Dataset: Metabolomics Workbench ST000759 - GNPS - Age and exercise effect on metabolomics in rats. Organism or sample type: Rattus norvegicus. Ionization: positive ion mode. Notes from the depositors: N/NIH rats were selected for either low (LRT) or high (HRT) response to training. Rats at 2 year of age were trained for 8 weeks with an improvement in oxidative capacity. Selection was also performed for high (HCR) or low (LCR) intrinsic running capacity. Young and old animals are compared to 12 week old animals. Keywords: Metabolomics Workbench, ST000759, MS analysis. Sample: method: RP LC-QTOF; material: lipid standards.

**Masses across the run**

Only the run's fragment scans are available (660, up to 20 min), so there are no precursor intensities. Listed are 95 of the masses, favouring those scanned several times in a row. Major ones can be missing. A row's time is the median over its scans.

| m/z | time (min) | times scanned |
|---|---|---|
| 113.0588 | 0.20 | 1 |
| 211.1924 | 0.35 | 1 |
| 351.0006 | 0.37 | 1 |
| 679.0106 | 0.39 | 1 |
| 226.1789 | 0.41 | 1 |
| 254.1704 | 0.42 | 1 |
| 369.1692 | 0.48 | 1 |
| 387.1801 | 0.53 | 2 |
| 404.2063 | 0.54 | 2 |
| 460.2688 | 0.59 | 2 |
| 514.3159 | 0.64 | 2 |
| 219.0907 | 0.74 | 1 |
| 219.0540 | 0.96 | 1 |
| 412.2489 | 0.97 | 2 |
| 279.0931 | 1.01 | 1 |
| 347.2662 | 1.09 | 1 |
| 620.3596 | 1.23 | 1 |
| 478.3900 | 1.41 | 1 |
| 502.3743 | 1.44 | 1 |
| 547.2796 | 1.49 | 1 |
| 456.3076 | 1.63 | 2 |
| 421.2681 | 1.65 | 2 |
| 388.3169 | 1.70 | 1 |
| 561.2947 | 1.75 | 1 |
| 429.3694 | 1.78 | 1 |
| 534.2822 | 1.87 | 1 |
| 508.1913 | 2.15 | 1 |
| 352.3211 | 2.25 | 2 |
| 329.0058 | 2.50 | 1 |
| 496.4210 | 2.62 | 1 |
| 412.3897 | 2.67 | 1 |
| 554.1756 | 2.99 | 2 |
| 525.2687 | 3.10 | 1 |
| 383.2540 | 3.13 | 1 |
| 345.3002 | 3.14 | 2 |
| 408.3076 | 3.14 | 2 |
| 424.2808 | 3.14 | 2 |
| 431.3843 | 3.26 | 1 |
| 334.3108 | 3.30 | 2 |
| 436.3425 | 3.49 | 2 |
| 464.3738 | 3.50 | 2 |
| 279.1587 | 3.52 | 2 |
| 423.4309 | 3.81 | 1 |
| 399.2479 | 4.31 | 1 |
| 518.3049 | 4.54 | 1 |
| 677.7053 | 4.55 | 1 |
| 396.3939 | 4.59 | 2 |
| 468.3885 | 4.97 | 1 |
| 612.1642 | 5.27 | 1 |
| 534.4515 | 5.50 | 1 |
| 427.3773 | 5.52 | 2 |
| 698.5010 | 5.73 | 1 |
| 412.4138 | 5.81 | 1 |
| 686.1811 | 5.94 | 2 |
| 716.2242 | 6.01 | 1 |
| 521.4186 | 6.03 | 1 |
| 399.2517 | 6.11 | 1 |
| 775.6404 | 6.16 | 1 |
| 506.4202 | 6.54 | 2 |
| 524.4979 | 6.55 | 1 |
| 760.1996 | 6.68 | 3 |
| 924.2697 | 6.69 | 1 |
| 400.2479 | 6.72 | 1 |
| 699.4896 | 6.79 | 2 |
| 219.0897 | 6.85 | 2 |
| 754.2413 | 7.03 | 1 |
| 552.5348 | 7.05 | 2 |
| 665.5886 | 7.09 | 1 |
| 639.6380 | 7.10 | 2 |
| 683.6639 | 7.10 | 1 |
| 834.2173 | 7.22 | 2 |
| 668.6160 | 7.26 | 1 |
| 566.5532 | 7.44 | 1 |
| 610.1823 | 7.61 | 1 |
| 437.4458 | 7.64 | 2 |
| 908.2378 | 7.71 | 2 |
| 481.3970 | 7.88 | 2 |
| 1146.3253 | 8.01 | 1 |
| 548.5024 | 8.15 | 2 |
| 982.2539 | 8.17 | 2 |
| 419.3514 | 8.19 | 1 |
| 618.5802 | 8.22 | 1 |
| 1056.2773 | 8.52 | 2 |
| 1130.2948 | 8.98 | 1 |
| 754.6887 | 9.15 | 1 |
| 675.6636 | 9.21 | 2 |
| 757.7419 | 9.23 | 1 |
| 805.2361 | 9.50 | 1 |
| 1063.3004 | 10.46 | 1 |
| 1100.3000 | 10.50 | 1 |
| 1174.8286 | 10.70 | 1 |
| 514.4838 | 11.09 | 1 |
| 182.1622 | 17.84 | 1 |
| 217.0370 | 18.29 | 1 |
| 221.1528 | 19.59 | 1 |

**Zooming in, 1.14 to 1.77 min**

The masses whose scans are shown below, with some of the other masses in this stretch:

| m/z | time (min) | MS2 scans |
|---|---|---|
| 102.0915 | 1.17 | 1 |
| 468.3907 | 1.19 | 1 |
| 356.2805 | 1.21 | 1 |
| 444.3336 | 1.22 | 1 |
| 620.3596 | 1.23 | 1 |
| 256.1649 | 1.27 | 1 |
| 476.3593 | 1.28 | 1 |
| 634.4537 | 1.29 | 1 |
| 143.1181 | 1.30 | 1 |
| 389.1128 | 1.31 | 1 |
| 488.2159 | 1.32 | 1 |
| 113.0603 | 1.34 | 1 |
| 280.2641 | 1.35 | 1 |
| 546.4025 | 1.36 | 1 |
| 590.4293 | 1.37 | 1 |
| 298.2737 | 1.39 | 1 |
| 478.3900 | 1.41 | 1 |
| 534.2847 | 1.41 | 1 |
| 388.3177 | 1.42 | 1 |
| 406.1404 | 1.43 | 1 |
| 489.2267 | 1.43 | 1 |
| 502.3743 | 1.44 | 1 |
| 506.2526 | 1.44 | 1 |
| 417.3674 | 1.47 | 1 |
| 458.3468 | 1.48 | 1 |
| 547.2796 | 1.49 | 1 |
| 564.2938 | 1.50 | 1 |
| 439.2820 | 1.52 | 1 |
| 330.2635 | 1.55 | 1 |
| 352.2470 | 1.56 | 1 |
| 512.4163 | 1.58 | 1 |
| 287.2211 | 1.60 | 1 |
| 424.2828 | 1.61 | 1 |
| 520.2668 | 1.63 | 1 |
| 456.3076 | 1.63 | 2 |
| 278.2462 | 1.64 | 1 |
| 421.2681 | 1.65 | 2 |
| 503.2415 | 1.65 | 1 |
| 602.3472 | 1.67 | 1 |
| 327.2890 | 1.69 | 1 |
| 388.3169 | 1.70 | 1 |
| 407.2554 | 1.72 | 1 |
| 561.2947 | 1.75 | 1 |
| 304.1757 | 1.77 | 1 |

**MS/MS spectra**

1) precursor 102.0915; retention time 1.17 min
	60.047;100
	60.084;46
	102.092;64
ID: Best ion formula, uncertain: C5H12NO+.

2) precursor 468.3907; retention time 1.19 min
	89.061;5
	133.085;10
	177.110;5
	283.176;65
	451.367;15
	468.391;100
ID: Tentatively Hexaethylene glycol monododecyl ether, CCCCCCCCCCCCOCCOCCOCCOCCOCCOCCO or a related isomer (C24H50O7, [M+NH4]+). Class: Organooxygen compounds.
Assigned peaks:
  m/z 283.176 C12H27O7+
  m/z 451.367 C24H51O7+ (loss of NH3)
  m/z 468.391 C24H54NO7+ precursor
Ranked candidates for C24H50O7 [M+NH4]+:
  Hexaethylene glycol monododecyl ether, CCCCCCCCCCCCOCCOCCOCCOCCOCCOCCO 0.27
  CCCCCCCCCCC(C)OCCOCCOCCOCCOCCOCCO (in silico) 0.04
  CCCCCCCC(CCCC)OCCOCCOCCOCCOCCOCCO 0.03
  not listed 0.66

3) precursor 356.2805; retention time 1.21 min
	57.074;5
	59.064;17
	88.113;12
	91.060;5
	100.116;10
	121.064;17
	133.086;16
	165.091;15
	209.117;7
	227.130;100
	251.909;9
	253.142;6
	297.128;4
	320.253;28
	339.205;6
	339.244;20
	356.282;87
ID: Best ion formula, uncertain: C20H38NO4+.
Assigned peaks:
  m/z 88.113 C5H14N+
  m/z 121.064 C8H9O+
  m/z 165.091 C10H13O2+
  m/z 227.130 C12H19O4+
  m/z 356.282 C20H38NO4+ precursor

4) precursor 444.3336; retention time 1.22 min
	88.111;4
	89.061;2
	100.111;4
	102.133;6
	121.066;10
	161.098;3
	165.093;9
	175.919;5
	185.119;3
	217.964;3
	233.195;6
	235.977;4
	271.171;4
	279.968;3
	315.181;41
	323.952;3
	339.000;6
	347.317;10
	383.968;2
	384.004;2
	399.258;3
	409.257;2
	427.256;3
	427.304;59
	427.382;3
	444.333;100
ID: Likely CC(C)(C)CC(C)(C)c1ccc(OCCOCCOCCOCCOCCO)cc1 (C24H42O6, [M+NH4]+).
Assigned peaks:
  m/z 121.066 C8H9O+
  m/z 161.098 C11H13O+
  m/z 165.093 C10H13O2+
  m/z 185.119 C10H17O3+
  m/z 315.181 C16H27O6+ (piece *c1ccc(OCCOCCOCCOCCOCCO)cc1)
  m/z 347.317 C20H43O4+ (loss of C4H3NO2)
  m/z 427.304 C24H43O6+ (loss of NH3)
  m/z 444.333 C24H46NO6+ precursor
Ranked candidates for C24H42O6 [M+NH4]+:
  CC(C)(C)CC(C)(C)c1ccc(OCCOCCOCCOCCOCCO)cc1 0.70
  not listed 0.30

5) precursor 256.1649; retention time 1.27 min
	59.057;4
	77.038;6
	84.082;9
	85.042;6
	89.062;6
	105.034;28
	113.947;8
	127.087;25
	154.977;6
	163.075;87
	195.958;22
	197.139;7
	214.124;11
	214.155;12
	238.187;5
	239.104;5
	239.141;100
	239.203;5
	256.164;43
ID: Best ion formula, uncertain: C12H22N3O3+.
Assigned peaks:
  m/z 77.038 C6H5+
  m/z 84.082 C5H10N+
  m/z 105.034 C7H5O+
  m/z 127.087 C6H11N2O+
  m/z 163.075 C10H11O2+
  m/z 214.155 C10H20N3O2+ (loss of C2H2O)
  m/z 239.141 C12H19N2O3+ (loss of NH3)
  m/z 256.164 C12H22N3O3+ precursor

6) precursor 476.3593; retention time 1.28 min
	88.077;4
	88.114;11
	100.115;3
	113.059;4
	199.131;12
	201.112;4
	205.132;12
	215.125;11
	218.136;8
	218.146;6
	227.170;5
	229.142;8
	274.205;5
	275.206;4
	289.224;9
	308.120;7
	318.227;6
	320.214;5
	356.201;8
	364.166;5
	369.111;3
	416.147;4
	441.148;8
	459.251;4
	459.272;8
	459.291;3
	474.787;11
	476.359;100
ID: Best ion formula, uncertain: C23H51NNaO7+. This ion alone may not settle the call.

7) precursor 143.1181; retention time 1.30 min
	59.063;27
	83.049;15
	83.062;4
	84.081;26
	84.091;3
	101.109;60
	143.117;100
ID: C7H15N2O+; most likely C7H14N2O as [M+H]+. No structure assigned.
Assigned peaks:
  m/z 83.049 C5H7O+ (loss of C2H8N2)
  m/z 83.062 C4H7N2+ (loss of C3H8O)
  m/z 84.081 C5H10N+ (loss of C2H5NO)
  m/z 101.109 C5H13N2+ (loss of C2H2O)
  m/z 143.117 C7H15N2O+ precursor

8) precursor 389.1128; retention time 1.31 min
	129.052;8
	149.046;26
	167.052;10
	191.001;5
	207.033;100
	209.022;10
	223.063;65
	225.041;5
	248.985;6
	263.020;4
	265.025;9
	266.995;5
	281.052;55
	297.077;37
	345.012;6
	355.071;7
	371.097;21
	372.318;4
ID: Likely siloxane background ion.

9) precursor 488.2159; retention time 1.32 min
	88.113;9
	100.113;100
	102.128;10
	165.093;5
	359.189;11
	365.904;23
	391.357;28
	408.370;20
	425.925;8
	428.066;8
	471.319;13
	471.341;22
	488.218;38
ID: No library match. Formula: undetermined. Low-mass fragments fit 102.128 C6H16N+, 100.113 C6H14N+, 88.113 C5H14N+.

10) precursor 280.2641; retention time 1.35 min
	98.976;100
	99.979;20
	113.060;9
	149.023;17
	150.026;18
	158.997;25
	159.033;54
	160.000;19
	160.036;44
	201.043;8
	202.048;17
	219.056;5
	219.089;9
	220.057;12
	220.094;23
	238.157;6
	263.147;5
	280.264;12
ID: Best ion formula, uncertain: C18H34NO+. This ion alone may not settle the call. Much of the strong signal is not assigned to this ion.

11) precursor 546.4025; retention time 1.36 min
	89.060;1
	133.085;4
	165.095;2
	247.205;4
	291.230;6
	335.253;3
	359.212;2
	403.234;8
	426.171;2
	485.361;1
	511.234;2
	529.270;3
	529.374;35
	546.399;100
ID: C29H56NO8+; most likely C29H52O8 as [M+NH4]+. No structure assigned.
Assigned peaks:
  m/z 247.205 C17H27O+
  m/z 291.230 C19H31O2+
  m/z 403.234 C20H35O8+
  m/z 529.374 C29H53O8+ (loss of NH3)
  m/z 546.399 C29H56NO8+ precursor
Ranked candidates for C29H52O8 [M+NH4]+:
  CCCCCCCCCc1ccc(OCCOCCOCCOCCOCCOCCOCCO)cc1 0.49
  CCCCCCC(C)(C)c1ccc(OCCOCCOCCOCCOCCOCCOCCO)cc1 0.09
  CCCCCCCCCc1ccccc1OCCOCCOCCOCCOCCOCCOCCO 0.08
  not listed 0.34

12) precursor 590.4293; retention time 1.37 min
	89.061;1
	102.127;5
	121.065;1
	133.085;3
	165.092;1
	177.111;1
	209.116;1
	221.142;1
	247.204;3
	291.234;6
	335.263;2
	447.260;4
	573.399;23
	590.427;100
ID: Composition C31H60NO9+; not identified further. Class: Phenol ethers.
Assigned peaks:
  m/z 121.065 C8H9O+
  m/z 165.092 C10H13O2+
  m/z 209.116 C12H17O3+
  m/z 247.204 C17H27O+
  m/z 291.234 C19H31O2+
  m/z 447.260 C22H39O9+
  m/z 573.399 C31H57O9+ (loss of NH3)
  m/z 590.427 C31H60NO9+ precursor

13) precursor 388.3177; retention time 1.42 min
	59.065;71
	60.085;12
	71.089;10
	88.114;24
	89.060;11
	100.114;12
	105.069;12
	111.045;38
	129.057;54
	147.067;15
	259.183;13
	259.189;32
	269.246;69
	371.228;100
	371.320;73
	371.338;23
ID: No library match. Formula: undetermined. Low-mass fragments fit 100.114 C6H14N+, 89.060 C4H9O2+.

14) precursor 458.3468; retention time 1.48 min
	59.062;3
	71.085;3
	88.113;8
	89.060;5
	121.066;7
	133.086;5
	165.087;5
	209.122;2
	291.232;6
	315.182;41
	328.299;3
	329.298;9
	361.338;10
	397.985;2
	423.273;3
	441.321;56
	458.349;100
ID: C25H48NO6+; most likely C25H44O6 as [M+NH4]+. No structure assigned. Class: Benzene and substituted derivatives.
Assigned peaks:
  m/z 71.085 C5H11+
  m/z 121.066 C8H9O+
  m/z 315.182 C16H27O6+
  m/z 328.299 C23H38N+
  m/z 441.321 C25H45O6+ (loss of NH3)
  m/z 458.349 C25H48NO6+ precursor
Ranked candidates for C25H44O6 [M+NH4]+:
  CCCCCCC(C)(C)c1ccc(OCCOCCOCCOCCOCCO)cc1 0.50
  CCCCCCCCCc1ccc(OCCOCCOCCOCCOCCO)cc1 0.06
  CCC(C)CCC(CC)c1ccc(OCCOCCOCCOCCOCCO)cc1 0.04
  CCCCCC(C)(CC)c1ccc(OCCOCCOCCOCCOCCO)cc1 0.04
  not listed 0.36

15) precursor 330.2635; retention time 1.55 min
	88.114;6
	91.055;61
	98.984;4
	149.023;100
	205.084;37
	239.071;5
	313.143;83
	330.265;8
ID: Composition C18H36NO4+; not identified further.

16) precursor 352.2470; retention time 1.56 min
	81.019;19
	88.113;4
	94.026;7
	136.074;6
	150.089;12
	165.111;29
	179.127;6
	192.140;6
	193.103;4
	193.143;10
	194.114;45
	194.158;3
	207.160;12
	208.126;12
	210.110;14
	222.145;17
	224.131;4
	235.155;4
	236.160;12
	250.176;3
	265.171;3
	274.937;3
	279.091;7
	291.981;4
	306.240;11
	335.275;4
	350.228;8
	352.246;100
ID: Composition C18H35NNaO4+; not identified further. This ion alone may not settle the call.
Assigned peaks:
  m/z 88.113 C5H14N+
  m/z 94.026 C3H5NNaO+
  m/z 136.074 C6H11NNaO+
  m/z 150.089 C7H13NNaO+
  m/z 165.111 C7H17O4+
  m/z 179.127 C8H19O4+
  m/z 192.140 C12H18NO+
  m/z 193.143 C9H21O4+
  m/z 194.114 C9H17NNaO2+
  m/z 207.160 C10H23O4+
  m/z 210.110 C9H17NNaO3+
  m/z 222.145 C11H21NNaO2+
  m/z 236.160 C12H23NNaO2+
  m/z 250.176 C13H25NNaO2+
  m/z 306.240 C17H33NNaO2+ (loss of CH2O2)
  m/z 352.246 C18H35NNaO4+ precursor

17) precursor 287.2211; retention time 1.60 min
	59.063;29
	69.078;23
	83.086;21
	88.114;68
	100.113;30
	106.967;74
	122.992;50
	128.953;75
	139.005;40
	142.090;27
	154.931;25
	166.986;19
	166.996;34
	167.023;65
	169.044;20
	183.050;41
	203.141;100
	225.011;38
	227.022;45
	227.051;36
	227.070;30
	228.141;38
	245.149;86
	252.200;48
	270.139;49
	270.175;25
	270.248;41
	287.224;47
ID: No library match. Formula: undetermined. Low-mass fragments fit 100.113 C6H14N+, 88.114 C5H14N+, 83.086 C6H11+.

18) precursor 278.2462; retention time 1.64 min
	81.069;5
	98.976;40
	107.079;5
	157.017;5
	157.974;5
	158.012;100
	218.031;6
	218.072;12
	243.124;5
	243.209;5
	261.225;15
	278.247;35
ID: Best ion formula, uncertain: C18H32NO+. Much of the strong signal is not assigned to this ion.

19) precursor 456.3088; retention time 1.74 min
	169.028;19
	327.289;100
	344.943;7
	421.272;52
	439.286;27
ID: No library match. Ranked ion formulas (unconfirmed): C28H42NO4+, score 0.39; C21H47NO7P+, score 0.21. Mass differences fit NH3 to 439.286, H2O + NH3 to 421.272.

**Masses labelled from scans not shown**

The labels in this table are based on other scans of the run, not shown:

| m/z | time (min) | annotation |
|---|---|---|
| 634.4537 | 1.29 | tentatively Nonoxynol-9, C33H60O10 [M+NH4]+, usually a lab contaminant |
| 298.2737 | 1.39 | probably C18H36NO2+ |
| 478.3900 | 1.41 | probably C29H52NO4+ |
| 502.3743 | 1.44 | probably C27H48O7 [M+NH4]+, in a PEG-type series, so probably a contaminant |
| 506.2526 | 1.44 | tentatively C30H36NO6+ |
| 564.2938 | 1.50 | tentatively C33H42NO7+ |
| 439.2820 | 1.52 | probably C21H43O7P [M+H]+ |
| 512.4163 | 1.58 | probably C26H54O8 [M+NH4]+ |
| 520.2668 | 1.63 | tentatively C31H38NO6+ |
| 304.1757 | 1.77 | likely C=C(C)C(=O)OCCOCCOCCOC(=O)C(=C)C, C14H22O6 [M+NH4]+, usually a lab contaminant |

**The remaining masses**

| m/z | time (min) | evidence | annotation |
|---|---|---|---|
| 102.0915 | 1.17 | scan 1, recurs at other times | tentatively C5H12NO+ (perhaps background, or a peak's tail) |
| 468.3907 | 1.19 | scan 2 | tentatively Hexaethylene glycol monododecyl ether or an isomer, C24H50O7 [M+NH4]+, usually a lab contaminant |
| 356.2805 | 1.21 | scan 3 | tentatively C20H38NO4+ |
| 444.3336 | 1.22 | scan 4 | likely CC(C)(C)CC(C)(C)c1ccc(OCCOCCOCCOCCOCCO)cc1, C24H42O6 [M+NH4]+, usually a lab contaminant |
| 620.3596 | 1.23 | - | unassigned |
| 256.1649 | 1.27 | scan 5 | tentatively C12H22N3O3+ |
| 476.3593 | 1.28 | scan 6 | tentatively C23H51NNaO7+ |
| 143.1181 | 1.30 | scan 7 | probably C7H14N2O [M+H]+ |
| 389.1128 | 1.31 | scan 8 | probably a siloxane background ion |
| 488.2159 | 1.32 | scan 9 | unassigned |
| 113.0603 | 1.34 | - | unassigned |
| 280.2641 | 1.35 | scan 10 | tentatively C18H34NO+ (the spectrum may be mixed) |
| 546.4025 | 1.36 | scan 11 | probably C29H52O8 [M+NH4]+, in a PEG-type series, so probably a contaminant |
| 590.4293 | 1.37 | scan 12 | C31H60NO9+, in a PEG-type series, so probably a contaminant |
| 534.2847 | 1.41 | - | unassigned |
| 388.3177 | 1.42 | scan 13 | unassigned |
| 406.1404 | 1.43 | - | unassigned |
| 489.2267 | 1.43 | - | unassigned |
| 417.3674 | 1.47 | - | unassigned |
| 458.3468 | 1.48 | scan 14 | probably C25H44O6 [M+NH4]+, in a PEG-type series, so probably a contaminant |
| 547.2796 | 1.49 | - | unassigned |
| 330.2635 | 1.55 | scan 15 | probably C18H36NO4+ |
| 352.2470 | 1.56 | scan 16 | probably C18H35NNaO4+ |
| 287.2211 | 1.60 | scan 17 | unassigned |
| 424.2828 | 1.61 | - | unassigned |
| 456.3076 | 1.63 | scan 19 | unassigned |
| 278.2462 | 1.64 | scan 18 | tentatively C18H32NO+ (the spectrum may be mixed) |
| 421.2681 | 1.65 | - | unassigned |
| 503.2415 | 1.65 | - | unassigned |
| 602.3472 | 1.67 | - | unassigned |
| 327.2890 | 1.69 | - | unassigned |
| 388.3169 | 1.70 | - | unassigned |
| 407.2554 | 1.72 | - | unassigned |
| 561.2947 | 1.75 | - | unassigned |